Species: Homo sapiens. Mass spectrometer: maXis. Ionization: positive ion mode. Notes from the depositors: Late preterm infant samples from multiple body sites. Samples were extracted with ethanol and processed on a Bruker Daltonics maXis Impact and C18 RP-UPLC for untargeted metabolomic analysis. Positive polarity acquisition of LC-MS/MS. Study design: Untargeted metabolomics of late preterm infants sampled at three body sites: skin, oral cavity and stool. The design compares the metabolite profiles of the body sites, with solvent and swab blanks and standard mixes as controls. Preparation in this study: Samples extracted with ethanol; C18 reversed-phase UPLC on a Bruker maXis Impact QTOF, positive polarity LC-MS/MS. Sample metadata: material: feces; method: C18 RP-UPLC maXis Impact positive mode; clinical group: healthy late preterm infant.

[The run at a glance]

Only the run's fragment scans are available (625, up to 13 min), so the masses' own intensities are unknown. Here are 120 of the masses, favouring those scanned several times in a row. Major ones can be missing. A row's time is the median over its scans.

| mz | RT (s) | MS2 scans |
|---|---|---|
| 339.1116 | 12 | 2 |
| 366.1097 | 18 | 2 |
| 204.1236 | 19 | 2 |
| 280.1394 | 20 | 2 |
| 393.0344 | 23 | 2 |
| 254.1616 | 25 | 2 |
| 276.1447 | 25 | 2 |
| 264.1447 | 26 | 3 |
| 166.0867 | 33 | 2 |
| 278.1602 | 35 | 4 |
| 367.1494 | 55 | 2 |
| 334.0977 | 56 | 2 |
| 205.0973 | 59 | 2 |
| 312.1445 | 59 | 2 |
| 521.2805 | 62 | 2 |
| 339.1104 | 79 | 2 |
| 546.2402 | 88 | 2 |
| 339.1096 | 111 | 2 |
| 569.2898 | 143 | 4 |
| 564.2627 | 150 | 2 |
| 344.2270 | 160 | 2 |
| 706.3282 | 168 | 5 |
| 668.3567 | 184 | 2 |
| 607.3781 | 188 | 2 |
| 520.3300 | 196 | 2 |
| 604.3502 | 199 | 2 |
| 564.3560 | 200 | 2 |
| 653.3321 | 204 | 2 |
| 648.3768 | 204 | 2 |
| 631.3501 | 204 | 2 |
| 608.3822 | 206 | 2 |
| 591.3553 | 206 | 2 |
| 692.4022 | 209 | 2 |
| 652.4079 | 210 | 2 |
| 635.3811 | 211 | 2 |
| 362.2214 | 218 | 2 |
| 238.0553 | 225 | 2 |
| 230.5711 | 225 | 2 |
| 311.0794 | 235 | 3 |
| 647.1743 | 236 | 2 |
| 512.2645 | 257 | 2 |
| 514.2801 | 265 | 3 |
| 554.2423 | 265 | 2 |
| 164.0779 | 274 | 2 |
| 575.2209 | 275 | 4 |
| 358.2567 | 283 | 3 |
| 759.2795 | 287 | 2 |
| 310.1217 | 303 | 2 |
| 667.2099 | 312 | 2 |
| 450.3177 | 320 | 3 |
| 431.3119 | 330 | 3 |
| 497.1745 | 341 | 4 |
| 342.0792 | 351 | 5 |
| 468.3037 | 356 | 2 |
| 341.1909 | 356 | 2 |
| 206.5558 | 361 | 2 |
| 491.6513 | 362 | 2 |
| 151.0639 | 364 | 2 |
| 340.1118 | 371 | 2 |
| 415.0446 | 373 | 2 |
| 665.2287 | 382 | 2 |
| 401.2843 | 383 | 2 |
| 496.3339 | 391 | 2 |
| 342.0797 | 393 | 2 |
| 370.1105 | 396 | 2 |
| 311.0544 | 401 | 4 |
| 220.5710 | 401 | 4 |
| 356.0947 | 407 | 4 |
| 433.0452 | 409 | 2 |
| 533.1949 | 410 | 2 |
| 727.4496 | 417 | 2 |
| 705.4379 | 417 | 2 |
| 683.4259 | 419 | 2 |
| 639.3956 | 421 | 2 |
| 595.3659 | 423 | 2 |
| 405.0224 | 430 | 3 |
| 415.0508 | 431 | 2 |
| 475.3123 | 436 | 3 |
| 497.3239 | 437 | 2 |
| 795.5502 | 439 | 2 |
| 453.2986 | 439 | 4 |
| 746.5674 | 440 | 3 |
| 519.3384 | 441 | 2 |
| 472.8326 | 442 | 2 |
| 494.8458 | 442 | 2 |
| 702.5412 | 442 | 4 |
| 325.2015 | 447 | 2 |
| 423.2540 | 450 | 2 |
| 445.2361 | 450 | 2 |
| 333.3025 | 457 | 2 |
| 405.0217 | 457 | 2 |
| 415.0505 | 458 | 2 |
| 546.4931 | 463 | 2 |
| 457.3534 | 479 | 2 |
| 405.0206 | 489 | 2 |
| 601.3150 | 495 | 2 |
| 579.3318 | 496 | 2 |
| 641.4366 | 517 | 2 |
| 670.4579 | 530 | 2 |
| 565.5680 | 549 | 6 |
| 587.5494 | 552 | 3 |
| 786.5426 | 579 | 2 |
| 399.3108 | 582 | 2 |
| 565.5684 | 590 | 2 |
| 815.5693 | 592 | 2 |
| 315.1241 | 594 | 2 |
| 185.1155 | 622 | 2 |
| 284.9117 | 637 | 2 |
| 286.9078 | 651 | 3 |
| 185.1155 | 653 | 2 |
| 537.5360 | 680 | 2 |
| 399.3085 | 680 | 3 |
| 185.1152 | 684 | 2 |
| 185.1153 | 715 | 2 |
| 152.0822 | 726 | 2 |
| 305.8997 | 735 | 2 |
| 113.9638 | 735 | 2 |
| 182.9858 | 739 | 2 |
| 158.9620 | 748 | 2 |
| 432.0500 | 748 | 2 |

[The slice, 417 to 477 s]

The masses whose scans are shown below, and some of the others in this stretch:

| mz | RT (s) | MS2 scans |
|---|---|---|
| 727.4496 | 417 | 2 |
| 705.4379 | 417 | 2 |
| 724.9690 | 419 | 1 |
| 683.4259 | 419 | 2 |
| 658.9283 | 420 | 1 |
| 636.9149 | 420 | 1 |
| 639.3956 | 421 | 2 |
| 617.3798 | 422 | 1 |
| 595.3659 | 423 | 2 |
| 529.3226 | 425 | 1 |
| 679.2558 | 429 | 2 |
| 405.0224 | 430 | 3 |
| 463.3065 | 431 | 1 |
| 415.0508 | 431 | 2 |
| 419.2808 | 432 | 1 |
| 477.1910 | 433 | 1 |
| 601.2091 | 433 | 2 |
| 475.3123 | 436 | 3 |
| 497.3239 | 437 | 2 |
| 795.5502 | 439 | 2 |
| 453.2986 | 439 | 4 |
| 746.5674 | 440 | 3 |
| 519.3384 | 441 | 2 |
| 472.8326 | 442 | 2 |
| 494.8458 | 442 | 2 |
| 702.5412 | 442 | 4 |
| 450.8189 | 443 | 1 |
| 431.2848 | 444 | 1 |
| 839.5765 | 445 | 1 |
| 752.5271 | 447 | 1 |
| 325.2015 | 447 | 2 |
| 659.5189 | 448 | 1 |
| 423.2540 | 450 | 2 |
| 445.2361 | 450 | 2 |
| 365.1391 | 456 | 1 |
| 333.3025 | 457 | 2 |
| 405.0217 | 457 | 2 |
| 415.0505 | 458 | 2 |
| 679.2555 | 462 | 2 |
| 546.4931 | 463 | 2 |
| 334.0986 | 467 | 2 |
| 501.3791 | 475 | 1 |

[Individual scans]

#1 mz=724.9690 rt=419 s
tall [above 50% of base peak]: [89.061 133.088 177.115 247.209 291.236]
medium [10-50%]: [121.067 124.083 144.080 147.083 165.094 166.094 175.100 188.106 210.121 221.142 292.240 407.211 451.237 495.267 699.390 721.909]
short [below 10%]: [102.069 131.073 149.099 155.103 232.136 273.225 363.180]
Fragments with one fitting formula: 89.061 C4H9O2+.

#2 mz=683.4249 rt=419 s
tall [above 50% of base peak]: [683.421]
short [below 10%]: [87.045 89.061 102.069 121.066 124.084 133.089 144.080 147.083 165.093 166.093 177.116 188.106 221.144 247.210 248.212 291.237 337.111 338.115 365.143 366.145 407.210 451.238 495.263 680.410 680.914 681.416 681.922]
Fragments with one fitting formula: 89.061 C4H9O2+, 87.045 C4H7O2+.

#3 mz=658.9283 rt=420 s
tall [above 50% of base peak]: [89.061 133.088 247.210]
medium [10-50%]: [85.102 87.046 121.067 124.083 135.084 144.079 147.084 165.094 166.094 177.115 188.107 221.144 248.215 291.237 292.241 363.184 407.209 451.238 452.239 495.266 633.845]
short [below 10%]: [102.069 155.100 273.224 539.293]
Fragments with one fitting formula: 89.061 C4H9O2+, 85.102 C6H13+.

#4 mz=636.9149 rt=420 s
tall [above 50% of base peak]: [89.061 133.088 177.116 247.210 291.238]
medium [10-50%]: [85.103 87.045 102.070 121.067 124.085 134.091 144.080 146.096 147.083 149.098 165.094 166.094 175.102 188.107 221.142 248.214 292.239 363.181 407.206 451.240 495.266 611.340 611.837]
Fragments with one fitting formula: 89.061 C4H9O2+, 87.045 C4H7O2+.

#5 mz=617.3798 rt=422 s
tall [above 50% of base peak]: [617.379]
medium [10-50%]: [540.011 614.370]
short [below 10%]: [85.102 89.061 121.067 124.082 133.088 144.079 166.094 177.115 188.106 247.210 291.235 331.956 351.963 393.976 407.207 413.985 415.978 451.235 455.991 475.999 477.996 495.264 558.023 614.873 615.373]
Fragments with one fitting formula: 89.061 C4H9O2+, 85.102 C6H13+.

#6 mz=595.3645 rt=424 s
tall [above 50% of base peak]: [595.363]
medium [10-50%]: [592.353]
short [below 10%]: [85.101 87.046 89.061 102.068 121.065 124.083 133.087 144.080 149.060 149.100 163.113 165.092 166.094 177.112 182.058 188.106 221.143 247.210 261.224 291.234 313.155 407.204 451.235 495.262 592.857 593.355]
Fragments with one fitting formula: 89.061 C4H9O2+, 85.101 C6H13+.

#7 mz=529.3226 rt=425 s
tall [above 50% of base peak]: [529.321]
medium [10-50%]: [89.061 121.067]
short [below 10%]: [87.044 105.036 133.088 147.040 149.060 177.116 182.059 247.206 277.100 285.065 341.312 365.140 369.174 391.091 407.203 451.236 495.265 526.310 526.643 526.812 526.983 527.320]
Tentative composition C26H51NaO7P+. This ion alone may not settle the call.

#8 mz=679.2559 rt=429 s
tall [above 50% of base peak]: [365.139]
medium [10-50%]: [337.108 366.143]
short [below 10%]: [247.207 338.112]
Formula candidates: C33H43O15+, score 0.47.

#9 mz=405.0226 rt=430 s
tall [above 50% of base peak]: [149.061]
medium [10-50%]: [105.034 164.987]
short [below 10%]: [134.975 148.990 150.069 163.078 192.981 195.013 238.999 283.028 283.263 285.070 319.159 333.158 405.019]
Formula candidates: C16H14NaO9S+, score 0.25.

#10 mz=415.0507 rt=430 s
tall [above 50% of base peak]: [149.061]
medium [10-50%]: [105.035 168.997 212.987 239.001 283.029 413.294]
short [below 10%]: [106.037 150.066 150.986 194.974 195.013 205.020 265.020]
Formula candidates: C16H15O13+, score 0.30.

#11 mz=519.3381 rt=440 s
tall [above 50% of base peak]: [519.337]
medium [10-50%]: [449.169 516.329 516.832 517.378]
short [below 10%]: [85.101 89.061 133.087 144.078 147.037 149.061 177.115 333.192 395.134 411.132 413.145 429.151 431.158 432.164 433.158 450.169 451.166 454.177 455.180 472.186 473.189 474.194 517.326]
Fragments with one fitting formula: 89.061 C4H9O2+, 85.101 C6H13+.

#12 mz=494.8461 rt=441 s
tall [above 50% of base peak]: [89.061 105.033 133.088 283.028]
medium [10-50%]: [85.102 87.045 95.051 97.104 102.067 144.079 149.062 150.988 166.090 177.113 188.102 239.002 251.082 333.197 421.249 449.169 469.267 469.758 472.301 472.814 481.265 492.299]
Fragments with one fitting formula: 89.061 C4H9O2+, 87.045 C4H7O2+, 85.102 C6H13+.

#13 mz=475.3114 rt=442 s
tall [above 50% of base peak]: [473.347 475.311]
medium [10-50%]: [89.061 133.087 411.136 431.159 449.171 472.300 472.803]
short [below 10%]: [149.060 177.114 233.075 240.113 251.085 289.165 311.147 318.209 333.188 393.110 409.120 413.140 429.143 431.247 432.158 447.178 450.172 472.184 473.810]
Tentative composition C27H43N2O5+. This spectrum alone may not be enough to confirm it. Some main peaks are unassigned, so the spectrum may be mixed.

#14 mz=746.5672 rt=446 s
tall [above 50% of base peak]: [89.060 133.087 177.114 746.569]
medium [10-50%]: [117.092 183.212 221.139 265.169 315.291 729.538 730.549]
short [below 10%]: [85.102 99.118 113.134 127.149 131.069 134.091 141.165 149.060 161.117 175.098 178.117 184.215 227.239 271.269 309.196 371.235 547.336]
Tentative composition C37H80NO13+. This scan alone may not settle the call. Confidence 0.76.
Annotated peaks: 746.569 precursor; 729.538 C37H77O13+ (loss of NH3); 547.336 C24H51O13+; 371.235 C27H31O+; 227.239 C15H31O+; 221.139 C10H21O5+; 183.212 C13H27+; 161.117 C8H17O3+; 149.060 C9H9O2+; 141.165 C10H21+; 133.087 C6H13O3+; 131.069 C6H11O3+; 127.149 C9H19+; 117.092 C6H13O2+; 113.134 C8H17+; 99.118 C7H15+; 89.060 C4H9O2+; 85.102 C6H13+

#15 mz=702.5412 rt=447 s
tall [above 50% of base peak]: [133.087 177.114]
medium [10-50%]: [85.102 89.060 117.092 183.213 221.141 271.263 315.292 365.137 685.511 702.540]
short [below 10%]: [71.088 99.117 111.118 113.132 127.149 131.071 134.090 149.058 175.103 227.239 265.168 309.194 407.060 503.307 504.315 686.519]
Tentative composition C35H76NO12+. This scan alone may not settle the call. Confidence 0.67.
Annotated peaks: 702.540 precursor; 685.511 C35H73O12+ (loss of NH3); 503.307 C22H47O12+; 271.263 C17H35O2+; 227.239 C15H31O+; 133.087 C6H13O3+; 131.071 C6H11O3+; 127.149 C9H19+; 117.092 C6H13O2+; 113.132 C8H17+; 111.118 C8H15+; 99.117 C7H15+; 89.060 C4H9O2+; 85.102 C6H13+

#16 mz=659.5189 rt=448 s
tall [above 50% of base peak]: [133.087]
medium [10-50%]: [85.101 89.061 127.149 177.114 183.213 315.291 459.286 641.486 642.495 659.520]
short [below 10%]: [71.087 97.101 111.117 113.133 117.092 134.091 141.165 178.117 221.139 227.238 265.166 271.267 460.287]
Mass differences fit NH3 to 642.495. Fragments with one fitting formula: 141.165 C10H21+, 127.149 C9H19+, 113.133 C8H17+, 89.061 C4H9O2+, 85.101 C6H13+.

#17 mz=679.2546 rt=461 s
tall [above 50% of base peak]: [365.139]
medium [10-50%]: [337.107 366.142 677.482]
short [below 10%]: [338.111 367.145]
Formula candidates: C33H43O15+, score 0.28.

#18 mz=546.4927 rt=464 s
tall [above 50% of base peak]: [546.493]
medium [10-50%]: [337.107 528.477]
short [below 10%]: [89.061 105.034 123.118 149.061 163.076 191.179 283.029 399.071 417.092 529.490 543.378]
Fragments with one fitting formula: 123.118 C9H15+, 89.061 C4H9O2+.

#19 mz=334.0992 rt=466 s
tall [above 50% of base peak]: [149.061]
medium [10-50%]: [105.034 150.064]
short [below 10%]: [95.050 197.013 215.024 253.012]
Formula candidates: C16H17FN3O2S+, score 0.12.

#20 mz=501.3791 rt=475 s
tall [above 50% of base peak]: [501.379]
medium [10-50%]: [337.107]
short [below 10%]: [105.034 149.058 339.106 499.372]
Tentative composition C26H54NaO7+. This ion alone may not settle the call.

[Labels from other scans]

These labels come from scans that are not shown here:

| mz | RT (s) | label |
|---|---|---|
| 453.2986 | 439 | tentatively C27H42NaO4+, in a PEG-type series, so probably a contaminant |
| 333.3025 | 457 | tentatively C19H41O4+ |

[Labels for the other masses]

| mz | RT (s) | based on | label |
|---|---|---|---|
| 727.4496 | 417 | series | likely a PEG-type polymer or detergent, in a series with steps of C2H4O |
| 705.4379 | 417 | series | likely a PEG-type polymer or detergent, in a series with steps of C2H4O |
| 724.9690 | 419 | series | likely a PEG-type polymer or detergent, in a series with steps of C2H4O |
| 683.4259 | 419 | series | likely a PEG-type polymer or detergent, in a series with steps of C2H4O |
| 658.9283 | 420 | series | likely a PEG-type polymer or detergent, in a series with steps of C2H4O |
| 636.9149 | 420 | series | likely a PEG-type polymer or detergent, in a series with steps of C2H4O |
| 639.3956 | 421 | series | likely a PEG-type polymer or detergent, in a series with steps of C2H4O |
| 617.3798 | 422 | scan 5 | not assigned |
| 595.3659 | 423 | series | likely a PEG-type polymer or detergent, in a series with steps of C2H4O |
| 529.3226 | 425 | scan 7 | tentatively C26H51NaO7P+ |
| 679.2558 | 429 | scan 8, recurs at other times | not assigned (perhaps background, or a peak's tail) |
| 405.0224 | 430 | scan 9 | not assigned |
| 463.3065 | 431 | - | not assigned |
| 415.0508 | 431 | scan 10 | not assigned |
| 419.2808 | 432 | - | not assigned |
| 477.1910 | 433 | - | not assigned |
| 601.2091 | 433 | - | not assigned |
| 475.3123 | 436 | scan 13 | tentatively C27H43N2O5+ (the spectrum may be mixed) |
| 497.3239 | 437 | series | likely a PEG-type polymer or detergent, in a series with steps of C2H4O |
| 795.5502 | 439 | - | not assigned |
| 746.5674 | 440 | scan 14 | tentatively C37H80NO13+ |
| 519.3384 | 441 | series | likely a PEG-type polymer or detergent, in a series with steps of C2H4O |
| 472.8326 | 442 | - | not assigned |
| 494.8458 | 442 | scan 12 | not assigned |
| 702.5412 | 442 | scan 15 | tentatively C35H76NO12+ |
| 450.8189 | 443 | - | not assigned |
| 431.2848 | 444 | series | likely a PEG-type polymer or detergent, in a series with steps of C2H4O |
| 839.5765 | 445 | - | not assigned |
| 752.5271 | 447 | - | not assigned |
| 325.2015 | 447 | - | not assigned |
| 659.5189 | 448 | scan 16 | not assigned |
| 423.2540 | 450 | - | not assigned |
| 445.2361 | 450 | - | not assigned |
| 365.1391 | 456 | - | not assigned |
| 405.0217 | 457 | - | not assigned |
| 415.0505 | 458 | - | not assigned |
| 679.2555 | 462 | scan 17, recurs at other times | not assigned (perhaps background, or a peak's tail) |
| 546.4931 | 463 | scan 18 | not assigned |
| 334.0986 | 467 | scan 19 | not assigned |
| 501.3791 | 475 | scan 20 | tentatively C26H54NaO7+ |